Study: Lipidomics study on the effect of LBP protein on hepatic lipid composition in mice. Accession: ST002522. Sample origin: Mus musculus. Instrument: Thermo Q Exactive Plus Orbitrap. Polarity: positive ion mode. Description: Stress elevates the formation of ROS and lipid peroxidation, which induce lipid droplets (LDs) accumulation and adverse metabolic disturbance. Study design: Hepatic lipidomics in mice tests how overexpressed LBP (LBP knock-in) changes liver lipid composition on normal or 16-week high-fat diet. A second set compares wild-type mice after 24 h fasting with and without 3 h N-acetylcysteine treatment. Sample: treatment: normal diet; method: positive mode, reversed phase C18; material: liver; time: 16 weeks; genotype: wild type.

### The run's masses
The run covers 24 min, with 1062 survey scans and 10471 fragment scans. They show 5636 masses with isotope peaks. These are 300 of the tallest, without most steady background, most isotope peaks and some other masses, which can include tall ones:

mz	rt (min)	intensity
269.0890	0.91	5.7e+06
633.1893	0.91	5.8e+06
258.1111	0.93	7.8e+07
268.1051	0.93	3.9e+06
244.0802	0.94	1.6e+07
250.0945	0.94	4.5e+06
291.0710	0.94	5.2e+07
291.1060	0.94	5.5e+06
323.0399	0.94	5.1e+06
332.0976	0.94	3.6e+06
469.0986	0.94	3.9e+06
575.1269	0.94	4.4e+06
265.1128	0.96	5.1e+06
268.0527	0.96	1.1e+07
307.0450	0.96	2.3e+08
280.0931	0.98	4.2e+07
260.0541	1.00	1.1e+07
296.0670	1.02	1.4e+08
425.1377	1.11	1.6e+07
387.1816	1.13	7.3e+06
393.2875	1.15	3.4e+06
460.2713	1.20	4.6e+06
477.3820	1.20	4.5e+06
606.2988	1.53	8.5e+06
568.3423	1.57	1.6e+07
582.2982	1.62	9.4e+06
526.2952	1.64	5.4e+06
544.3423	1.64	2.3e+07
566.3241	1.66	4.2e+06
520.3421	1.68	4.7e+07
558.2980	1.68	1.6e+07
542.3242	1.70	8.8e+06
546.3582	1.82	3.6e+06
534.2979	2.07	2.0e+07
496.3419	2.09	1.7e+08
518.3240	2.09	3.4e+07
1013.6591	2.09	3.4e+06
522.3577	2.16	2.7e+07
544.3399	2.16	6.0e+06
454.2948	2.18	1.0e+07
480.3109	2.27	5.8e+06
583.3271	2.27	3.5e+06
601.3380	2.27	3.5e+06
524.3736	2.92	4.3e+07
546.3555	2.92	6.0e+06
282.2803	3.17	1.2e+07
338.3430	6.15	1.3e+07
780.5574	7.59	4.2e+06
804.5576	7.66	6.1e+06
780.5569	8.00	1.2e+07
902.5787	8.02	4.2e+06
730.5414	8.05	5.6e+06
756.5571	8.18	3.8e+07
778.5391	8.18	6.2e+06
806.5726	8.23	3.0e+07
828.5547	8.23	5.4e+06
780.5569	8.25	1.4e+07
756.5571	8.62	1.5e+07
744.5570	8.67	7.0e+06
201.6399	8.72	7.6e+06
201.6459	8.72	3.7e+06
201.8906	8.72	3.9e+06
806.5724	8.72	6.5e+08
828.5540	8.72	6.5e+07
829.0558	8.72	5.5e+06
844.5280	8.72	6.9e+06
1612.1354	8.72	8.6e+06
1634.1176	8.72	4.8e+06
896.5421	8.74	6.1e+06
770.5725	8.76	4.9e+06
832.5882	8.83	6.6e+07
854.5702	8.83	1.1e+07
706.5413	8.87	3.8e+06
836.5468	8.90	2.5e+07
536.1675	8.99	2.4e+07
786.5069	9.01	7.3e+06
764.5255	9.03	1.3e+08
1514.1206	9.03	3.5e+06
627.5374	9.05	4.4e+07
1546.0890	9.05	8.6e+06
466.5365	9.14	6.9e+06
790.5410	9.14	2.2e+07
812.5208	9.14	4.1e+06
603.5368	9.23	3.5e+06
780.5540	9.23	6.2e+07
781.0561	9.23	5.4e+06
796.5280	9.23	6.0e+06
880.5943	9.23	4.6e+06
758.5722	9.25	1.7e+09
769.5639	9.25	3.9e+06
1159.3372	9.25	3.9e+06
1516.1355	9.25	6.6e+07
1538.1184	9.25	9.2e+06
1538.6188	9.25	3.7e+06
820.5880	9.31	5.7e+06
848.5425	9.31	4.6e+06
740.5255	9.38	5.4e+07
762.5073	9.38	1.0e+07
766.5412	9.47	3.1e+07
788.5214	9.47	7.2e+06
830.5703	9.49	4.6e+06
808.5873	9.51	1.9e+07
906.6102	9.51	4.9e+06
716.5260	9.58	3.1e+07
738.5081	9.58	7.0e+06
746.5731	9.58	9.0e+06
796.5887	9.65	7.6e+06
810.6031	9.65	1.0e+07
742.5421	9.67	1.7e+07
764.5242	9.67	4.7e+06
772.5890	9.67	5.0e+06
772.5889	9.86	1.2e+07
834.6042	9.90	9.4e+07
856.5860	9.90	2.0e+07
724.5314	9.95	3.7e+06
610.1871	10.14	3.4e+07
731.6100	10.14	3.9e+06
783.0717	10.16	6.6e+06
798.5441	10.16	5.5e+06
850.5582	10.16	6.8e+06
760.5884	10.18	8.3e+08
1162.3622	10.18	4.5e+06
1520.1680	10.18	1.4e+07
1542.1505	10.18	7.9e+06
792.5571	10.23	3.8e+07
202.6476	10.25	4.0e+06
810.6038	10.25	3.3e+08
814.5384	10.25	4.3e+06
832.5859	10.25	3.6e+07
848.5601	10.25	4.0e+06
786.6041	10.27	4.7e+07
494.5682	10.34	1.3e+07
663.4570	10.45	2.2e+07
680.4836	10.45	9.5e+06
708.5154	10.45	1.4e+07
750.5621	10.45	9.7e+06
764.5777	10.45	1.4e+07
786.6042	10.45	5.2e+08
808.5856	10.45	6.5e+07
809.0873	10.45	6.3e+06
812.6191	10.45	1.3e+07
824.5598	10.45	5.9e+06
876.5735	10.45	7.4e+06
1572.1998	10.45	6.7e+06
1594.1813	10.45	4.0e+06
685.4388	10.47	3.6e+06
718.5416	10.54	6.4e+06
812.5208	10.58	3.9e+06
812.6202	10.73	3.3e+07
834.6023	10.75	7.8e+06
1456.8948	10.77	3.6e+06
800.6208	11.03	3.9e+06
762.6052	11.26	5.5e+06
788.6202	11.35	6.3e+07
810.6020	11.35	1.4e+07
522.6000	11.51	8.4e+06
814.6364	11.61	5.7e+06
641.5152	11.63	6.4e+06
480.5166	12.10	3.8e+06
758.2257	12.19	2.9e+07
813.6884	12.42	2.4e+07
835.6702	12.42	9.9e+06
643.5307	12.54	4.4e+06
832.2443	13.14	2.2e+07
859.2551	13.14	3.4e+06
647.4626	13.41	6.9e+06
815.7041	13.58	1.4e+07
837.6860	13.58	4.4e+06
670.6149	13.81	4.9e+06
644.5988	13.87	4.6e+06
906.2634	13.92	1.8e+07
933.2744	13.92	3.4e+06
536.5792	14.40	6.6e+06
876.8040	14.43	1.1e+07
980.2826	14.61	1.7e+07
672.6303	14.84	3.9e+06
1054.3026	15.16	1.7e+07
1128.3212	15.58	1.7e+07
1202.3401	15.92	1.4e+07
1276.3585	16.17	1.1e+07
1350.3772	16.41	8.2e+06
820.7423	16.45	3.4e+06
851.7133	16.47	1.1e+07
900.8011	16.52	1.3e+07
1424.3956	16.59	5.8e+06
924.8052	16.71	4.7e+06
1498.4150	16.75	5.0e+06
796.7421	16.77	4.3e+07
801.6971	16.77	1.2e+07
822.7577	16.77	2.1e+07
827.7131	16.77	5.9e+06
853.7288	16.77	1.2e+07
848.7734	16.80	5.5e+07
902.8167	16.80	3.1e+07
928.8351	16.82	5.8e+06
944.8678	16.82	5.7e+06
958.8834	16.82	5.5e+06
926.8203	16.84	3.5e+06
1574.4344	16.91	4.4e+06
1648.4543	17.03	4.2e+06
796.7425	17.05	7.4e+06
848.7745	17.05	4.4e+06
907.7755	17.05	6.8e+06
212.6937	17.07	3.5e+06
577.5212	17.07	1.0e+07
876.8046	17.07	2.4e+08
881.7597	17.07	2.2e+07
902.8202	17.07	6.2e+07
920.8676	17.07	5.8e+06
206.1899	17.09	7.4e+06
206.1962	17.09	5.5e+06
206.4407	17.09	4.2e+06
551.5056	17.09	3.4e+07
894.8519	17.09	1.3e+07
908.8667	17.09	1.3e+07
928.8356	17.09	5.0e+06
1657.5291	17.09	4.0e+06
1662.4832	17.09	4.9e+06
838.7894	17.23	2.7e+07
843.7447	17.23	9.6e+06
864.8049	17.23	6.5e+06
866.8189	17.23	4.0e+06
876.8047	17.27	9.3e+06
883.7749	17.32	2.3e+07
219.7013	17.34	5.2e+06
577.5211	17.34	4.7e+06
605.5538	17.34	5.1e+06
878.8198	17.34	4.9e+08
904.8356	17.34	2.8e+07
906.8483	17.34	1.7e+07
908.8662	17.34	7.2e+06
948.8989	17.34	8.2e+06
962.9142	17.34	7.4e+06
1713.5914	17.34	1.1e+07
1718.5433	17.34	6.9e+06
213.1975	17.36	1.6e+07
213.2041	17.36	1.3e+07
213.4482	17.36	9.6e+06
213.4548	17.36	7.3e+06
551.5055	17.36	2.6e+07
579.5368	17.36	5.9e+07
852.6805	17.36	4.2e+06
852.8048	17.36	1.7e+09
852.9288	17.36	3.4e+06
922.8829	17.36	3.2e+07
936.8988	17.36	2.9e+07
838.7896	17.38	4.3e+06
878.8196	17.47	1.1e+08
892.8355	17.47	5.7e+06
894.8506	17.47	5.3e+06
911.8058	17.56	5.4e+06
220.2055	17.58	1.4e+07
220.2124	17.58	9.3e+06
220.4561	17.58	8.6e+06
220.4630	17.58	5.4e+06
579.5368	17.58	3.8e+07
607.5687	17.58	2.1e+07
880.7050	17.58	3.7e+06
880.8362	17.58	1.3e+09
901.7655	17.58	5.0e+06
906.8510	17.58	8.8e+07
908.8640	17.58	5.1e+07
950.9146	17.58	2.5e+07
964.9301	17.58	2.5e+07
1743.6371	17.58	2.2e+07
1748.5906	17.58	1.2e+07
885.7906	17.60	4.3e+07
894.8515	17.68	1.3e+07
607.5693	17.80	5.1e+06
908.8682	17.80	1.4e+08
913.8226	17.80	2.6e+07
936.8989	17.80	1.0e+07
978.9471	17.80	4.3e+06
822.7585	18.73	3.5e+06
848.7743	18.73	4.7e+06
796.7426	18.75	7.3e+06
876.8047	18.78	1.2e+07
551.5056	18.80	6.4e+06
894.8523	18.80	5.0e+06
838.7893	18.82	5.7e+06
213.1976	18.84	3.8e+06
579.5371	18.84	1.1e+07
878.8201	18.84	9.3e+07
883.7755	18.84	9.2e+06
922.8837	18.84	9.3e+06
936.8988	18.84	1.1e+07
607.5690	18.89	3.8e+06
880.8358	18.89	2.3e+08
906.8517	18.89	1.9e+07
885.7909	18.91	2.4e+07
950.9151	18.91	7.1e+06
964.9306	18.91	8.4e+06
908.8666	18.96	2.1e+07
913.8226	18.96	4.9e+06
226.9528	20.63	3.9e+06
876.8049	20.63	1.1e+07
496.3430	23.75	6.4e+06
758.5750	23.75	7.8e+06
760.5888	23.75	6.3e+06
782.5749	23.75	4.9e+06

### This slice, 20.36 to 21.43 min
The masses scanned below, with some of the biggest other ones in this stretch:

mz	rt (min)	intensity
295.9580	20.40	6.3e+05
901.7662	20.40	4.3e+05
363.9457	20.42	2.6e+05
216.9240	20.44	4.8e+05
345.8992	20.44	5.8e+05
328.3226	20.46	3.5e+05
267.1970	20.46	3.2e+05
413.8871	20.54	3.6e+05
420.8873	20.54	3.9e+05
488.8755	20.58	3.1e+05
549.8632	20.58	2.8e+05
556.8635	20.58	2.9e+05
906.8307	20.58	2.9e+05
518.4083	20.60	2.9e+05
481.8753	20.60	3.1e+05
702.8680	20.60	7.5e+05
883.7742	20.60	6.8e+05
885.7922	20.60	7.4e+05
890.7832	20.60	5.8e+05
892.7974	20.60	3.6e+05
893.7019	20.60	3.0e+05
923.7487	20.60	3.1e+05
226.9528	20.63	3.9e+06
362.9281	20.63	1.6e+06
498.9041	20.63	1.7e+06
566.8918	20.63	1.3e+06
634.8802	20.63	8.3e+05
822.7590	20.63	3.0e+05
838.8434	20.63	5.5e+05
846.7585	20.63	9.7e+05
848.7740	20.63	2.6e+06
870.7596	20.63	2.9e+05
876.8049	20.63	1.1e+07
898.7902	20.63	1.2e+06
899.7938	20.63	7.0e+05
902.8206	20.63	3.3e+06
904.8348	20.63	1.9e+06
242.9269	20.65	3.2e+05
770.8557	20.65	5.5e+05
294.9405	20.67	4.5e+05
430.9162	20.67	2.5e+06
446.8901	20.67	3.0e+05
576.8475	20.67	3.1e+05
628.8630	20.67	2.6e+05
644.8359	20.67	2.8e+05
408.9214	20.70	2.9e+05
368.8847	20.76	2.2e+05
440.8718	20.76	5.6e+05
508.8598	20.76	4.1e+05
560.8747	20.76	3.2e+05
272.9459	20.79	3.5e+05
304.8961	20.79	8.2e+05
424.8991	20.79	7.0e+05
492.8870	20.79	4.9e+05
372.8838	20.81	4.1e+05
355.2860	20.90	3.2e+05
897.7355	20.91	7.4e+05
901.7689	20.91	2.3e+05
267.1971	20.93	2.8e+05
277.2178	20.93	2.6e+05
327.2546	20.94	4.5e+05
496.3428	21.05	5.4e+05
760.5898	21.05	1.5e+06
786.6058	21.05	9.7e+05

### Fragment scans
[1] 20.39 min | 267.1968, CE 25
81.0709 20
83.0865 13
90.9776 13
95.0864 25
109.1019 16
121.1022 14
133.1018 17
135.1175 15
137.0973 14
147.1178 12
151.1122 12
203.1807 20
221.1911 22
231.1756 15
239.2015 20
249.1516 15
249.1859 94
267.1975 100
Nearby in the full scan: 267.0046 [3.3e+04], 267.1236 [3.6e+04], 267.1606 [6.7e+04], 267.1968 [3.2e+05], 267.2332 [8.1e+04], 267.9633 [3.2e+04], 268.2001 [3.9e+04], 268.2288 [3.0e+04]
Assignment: Composition C16H27O3+; not identified further.
Assigned peaks:
81.0709 C6H9+ (C10H18O3 lost)
83.0865 C6H11+ (C10H16O3 lost)
95.0864 C7H11+ (C9H16O3 lost)
109.1019 C8H13+ (C8H14O3 lost)
121.1022 C9H13+ (C7H14O3 lost)
133.1018 C10H13+ (C6H14O3 lost)
135.1175 C10H15+ (C6H12O3 lost)
137.0973 C9H13O+ (C7H14O2 lost)
147.1178 C11H15+ (C5H12O3 lost)
151.1122 C10H15O+ (C6H12O2 lost)
203.1807 C15H23+ (CH2O2 + H2O lost)
221.1911 C15H25O+ (CH2O2 lost)
231.1756 C16H23O+ (2 H2O lost)
267.1975 precursor

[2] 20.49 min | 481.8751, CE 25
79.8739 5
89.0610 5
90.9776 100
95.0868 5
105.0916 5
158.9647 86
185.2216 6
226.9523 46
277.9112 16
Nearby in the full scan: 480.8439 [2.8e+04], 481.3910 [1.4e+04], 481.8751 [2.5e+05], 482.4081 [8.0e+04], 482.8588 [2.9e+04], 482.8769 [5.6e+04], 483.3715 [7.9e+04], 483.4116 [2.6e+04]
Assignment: Likely inorganic or metal-containing ion.

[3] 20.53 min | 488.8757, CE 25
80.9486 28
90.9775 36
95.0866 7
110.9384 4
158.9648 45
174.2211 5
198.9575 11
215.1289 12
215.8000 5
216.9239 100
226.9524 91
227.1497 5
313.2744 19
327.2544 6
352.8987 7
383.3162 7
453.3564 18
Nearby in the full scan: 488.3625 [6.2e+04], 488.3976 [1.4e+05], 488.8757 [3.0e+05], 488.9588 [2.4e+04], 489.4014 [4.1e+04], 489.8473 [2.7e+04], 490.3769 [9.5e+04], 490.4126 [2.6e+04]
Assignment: Likely inorganic or metal-containing ion.

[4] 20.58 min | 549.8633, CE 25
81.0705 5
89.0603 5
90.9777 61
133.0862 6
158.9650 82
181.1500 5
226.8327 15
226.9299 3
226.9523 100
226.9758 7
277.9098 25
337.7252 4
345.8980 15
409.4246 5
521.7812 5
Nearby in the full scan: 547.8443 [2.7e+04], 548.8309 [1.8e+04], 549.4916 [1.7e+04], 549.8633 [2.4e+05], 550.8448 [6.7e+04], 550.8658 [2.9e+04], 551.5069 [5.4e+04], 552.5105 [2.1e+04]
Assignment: Likely inorganic or metal-containing ion.

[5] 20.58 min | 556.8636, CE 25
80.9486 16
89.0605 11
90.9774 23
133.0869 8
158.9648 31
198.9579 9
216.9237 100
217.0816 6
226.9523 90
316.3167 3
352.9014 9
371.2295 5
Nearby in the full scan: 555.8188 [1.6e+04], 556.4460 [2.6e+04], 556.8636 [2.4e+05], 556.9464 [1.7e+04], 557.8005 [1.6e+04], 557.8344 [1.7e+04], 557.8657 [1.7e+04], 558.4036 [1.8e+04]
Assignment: Likely inorganic or metal-containing ion.

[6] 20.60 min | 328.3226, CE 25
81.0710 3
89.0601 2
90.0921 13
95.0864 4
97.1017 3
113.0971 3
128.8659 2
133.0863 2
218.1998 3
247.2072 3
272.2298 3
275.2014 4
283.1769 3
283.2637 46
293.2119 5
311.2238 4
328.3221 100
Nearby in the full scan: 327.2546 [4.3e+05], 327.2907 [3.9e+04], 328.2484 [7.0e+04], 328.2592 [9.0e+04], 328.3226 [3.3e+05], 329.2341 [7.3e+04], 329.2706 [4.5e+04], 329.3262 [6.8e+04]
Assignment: Best ion formula, uncertain: C20H42NO2+. This spectrum alone may not be enough to confirm it.

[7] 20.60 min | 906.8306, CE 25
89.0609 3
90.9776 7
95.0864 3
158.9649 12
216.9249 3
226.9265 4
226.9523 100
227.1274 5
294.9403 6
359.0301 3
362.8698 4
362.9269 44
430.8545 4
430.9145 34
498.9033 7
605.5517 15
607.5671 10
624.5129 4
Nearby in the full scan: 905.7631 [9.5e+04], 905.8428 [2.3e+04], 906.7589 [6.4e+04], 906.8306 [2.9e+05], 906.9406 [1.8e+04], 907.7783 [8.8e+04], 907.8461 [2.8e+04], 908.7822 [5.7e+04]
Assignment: Likely salt cluster ion.

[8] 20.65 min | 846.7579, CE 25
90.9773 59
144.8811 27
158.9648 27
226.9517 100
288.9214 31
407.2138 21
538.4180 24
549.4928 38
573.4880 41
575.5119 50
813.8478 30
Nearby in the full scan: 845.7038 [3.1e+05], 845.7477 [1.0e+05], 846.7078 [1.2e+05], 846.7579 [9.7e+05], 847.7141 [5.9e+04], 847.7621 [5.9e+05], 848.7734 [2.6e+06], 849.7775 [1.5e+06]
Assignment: Best ion formula, uncertain: C53H100NO6+. Some main peaks are unassigned, so the spectrum may be mixed.

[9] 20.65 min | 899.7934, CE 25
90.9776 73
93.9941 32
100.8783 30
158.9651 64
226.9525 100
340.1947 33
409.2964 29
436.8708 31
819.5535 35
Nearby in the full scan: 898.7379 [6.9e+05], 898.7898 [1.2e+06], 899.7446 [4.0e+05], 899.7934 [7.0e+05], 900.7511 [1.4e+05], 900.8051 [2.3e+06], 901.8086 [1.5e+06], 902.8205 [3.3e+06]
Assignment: Composition C57H104NO6+; not identified further. What was isolated is the M+1 isotope of that ion.

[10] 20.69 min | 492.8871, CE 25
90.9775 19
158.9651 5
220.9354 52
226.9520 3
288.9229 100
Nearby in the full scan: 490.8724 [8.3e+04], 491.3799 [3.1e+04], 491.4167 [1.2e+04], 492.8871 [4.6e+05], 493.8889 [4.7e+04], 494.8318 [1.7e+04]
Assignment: Likely inorganic or metal-containing ion.

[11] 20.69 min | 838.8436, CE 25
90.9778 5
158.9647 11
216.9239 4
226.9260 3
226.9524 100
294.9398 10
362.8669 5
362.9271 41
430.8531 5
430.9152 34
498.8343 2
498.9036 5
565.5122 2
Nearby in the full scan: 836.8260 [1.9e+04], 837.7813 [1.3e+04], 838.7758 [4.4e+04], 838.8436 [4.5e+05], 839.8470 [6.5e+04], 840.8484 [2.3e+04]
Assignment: Likely salt cluster ion.

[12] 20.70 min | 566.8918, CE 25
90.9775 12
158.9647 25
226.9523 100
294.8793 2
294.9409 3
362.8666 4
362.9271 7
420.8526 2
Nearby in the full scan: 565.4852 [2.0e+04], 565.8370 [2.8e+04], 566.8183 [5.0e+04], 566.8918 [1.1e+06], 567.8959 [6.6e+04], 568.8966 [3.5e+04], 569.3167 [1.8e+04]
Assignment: Likely salt cluster ion.

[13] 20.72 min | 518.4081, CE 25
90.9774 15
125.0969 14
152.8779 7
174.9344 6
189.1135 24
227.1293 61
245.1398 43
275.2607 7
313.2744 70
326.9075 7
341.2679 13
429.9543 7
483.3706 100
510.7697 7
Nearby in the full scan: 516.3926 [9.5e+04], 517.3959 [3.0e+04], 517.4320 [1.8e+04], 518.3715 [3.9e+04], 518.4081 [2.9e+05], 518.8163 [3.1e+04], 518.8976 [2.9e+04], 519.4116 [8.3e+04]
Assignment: Best ion formula, uncertain: C28H56NO7+.
Assigned peaks:
125.0969 C8H13O+
189.1135 C9H17O4+
227.1293 C12H19O4+
245.1398 C12H21O5+
275.2607 C16H35O3+
483.3706 C28H51O6+ (H2O + NH3 lost)

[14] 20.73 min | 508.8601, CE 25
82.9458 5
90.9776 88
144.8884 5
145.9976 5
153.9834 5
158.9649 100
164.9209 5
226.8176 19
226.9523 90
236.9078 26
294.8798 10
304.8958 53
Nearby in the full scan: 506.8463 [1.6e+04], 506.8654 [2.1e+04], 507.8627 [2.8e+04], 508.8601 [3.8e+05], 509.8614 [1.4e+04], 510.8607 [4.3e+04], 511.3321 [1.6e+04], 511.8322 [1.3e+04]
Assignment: Likely inorganic or metal-containing ion.

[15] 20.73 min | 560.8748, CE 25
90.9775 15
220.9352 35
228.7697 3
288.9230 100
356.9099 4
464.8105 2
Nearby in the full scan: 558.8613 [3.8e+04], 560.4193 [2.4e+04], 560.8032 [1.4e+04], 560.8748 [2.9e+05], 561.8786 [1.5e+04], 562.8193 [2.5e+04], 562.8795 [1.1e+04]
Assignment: Likely inorganic or metal-containing ion.

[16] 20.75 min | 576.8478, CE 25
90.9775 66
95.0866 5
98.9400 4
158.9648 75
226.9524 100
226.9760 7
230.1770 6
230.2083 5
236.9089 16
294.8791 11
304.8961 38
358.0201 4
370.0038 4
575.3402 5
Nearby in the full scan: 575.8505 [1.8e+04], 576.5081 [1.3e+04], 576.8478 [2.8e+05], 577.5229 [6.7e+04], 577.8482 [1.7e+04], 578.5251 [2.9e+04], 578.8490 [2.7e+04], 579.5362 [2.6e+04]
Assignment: Likely inorganic or metal-containing ion.

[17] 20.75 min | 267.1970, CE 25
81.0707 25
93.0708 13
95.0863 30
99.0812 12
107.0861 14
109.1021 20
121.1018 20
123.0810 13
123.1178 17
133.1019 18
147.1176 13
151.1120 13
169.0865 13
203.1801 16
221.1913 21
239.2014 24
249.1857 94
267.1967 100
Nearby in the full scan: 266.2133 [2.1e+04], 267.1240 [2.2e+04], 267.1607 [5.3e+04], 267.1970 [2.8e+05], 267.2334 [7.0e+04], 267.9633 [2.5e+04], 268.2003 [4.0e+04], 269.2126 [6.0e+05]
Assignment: Composition C16H27O3+; not identified further.
Assigned peaks:
81.0707 C6H9+ (C10H18O3 lost)
93.0708 C7H9+ (C9H18O3 lost)
95.0863 C7H11+ (C9H16O3 lost)
99.0812 C6H11O+ (C10H16O2 lost)
107.0861 C8H11+ (C8H16O3 lost)
109.1021 C8H13+ (C8H14O3 lost)
121.1018 C9H13+ (C7H14O3 lost)
123.0810 C8H11O+ (C8H16O2 lost)
123.1178 C9H15+ (C7H12O3 lost)
133.1019 C10H13+ (C6H14O3 lost)
147.1176 C11H15+ (C5H12O3 lost)
151.1120 C10H15O+ (C6H12O2 lost)
169.0865 C9H13O3+ (C7H14 lost)
221.1913 C15H25O+ (CH2O2 lost)
267.1967 precursor

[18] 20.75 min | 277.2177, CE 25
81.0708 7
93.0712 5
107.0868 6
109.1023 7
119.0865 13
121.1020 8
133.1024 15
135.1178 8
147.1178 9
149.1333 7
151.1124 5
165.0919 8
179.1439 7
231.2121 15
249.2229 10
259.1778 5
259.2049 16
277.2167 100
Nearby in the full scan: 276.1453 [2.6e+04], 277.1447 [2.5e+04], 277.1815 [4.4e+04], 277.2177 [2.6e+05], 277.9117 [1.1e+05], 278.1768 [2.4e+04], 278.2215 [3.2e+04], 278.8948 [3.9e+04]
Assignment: Precursor loses CO to 249.2229, CH2O2 to 231.2121. Fragments with one fitting formula: 149.1333 C11H17+, 147.1178 C11H15+, 135.1178 C10H15+, 133.1024 C10H13+, 121.1020 C9H13+, 119.0865 C9H11+, 109.1023 C8H13+, 107.0868 C8H11+, 93.0712 C7H9+, 81.0708 C6H9+.

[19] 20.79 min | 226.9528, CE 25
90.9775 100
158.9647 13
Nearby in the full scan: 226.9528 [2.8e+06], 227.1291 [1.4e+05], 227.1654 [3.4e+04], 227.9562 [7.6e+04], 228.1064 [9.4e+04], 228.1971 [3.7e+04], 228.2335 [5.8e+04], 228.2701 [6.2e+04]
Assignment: Likely salt cluster ion.

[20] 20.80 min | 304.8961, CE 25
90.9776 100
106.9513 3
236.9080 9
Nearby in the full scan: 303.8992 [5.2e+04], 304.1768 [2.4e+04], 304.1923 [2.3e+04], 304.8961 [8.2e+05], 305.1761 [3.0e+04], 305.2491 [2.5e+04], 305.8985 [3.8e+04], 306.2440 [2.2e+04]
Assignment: Likely inorganic or metal-containing ion. This scan alone may not settle the call.

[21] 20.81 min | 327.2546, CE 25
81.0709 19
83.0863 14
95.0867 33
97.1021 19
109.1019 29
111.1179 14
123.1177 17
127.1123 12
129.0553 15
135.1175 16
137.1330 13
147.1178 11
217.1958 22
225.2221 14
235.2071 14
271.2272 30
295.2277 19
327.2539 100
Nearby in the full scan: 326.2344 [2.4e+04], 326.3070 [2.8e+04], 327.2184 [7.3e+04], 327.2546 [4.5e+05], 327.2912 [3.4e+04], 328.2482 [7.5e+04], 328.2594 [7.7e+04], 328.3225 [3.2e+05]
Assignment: Composition C19H35O4+; not identified further. This scan alone may not settle the call.
Assigned peaks:
81.0709 C6H9+
83.0863 C6H11+
95.0867 C7H11+
97.1021 C7H13+
109.1019 C8H13+
111.1179 C8H15+
123.1177 C9H15+
127.1123 C8H15O+
129.0553 C6H9O3+ (C13H26O lost)
135.1175 C10H15+ (C9H20O4 lost)
137.1330 C10H17+ (C9H18O4 lost)
147.1178 C11H15+
235.2071 C16H27O+ (C3H8O3 lost)
327.2539 precursor

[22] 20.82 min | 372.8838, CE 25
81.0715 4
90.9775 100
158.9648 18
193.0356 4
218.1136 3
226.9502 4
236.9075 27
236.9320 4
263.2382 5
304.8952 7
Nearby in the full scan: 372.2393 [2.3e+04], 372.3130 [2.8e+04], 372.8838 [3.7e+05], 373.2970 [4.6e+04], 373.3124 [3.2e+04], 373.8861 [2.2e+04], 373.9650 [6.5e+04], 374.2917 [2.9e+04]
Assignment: Likely inorganic or metal-containing ion.

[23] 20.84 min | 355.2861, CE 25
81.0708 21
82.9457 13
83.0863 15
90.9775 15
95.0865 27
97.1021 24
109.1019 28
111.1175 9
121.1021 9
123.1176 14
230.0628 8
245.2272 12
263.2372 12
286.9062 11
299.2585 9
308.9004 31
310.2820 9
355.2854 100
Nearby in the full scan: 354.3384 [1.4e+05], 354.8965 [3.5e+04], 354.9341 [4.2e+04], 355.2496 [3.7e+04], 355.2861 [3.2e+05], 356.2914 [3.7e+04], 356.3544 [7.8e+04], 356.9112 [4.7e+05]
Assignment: Composition C21H39O4+; not identified further. Possibly formed in the source.
Assigned peaks:
81.0708 C6H9+
83.0863 C6H11+
95.0865 C7H11+
97.1021 C7H13+
109.1019 C8H13+
111.1175 C8H15+
121.1021 C9H13+
123.1176 C9H15+
355.2854 precursor

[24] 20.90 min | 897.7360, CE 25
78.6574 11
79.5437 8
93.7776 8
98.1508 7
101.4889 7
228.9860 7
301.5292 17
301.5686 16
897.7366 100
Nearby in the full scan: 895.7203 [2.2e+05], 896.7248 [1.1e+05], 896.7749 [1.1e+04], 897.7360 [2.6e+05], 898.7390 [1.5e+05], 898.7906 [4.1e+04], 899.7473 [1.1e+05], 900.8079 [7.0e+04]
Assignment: Composition C55H102KO6+; not identified further. Another ion of the same compound would help confirm this.

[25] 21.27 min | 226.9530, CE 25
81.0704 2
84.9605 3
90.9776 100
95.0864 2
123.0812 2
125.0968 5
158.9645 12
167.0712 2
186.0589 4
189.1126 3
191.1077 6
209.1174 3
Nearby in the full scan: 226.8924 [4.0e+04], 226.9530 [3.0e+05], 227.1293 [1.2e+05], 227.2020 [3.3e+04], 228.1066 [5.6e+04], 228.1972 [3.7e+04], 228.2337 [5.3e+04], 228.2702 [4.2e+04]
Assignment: Likely salt cluster ion. The spectrum may be mixed.

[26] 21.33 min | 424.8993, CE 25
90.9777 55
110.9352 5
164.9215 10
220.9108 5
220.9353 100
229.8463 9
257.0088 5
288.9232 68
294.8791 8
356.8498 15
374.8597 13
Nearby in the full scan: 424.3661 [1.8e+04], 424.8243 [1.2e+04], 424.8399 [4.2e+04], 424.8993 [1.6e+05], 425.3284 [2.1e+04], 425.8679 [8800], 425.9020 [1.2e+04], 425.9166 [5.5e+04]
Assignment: Likely inorganic or metal-containing ion. This scan alone may not settle the call.

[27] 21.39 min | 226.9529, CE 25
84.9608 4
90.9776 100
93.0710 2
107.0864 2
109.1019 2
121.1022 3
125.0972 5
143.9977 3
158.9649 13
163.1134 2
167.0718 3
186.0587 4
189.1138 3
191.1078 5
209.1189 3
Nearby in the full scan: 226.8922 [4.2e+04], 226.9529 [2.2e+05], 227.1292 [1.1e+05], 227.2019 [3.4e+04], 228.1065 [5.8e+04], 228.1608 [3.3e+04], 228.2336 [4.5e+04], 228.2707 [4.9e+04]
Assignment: Likely salt cluster ion. The spectrum may be mixed.

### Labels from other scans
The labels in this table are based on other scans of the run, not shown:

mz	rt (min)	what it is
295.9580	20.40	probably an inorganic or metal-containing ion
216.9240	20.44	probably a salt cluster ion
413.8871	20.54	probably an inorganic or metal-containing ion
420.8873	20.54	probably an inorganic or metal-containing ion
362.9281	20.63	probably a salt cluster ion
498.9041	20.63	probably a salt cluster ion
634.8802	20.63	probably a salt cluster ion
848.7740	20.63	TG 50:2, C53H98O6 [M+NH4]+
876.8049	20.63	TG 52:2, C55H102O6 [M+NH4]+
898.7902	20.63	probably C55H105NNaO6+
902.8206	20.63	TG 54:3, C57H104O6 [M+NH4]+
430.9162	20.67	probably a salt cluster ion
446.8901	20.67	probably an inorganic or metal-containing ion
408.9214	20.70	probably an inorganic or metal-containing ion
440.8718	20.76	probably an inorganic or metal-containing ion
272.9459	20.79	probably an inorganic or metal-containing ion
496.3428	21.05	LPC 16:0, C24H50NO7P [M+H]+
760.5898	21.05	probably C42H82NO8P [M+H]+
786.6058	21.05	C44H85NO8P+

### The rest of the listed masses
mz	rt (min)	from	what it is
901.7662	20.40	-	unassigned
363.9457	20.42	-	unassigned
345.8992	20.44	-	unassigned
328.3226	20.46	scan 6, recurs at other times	tentatively C20H42NO2+ (perhaps background, or a peak's tail)
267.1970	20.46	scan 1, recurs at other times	C16H27O3+ (perhaps background, or a peak's tail)
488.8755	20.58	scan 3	probably an inorganic or metal-containing ion
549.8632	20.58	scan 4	probably an inorganic or metal-containing ion
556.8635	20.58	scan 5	probably an inorganic or metal-containing ion
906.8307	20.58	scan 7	probably a salt cluster ion
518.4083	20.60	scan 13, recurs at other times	tentatively C28H56NO7+ (perhaps background, or a peak's tail)
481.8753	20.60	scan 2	probably an inorganic or metal-containing ion
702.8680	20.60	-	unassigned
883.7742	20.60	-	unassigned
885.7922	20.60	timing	probably [M+H]+ of the molecule that gives 902.8206 (TG 54:3)
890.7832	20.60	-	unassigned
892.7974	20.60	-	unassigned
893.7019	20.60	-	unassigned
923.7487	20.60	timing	probably [M+K]+ of the molecule that gives 902.8206 (TG 54:3)
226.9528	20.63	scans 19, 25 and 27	probably a salt cluster ion
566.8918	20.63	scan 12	probably a salt cluster ion
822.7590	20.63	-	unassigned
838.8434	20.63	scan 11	probably a salt cluster ion
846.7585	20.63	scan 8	tentatively C53H100NO6+ (the spectrum may be mixed)
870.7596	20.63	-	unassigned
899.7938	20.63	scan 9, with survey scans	probably an isotope peak of 898.7902
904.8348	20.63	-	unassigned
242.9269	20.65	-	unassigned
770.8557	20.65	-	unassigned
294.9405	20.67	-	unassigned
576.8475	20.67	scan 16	probably an inorganic or metal-containing ion
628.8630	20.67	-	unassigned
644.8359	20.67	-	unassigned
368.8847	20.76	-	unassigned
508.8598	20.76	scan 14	probably an inorganic or metal-containing ion
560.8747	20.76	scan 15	probably an inorganic or metal-containing ion
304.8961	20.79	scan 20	probably an inorganic or metal-containing ion
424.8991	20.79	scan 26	probably an inorganic or metal-containing ion
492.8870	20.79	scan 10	probably an inorganic or metal-containing ion
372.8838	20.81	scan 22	probably an inorganic or metal-containing ion
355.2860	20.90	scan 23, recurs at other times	C21H39O4+ (perhaps background, or a peak's tail)
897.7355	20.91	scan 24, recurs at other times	probably C55H102KO6+ (perhaps background, or a peak's tail)
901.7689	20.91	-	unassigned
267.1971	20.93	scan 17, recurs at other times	C16H27O3+ (perhaps background, or a peak's tail)
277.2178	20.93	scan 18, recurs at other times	unassigned (perhaps background, or a peak's tail)
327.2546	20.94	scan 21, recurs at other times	probably C19H35O4+ (perhaps background, or a peak's tail)

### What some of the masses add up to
- At 20.63 min, 3 masses probably come from one molecule, TG 54:3 (C57H104O6): 902.8206 [M+NH4]+, 885.7922 [M+H]+ and 923.7487 [M+K]+.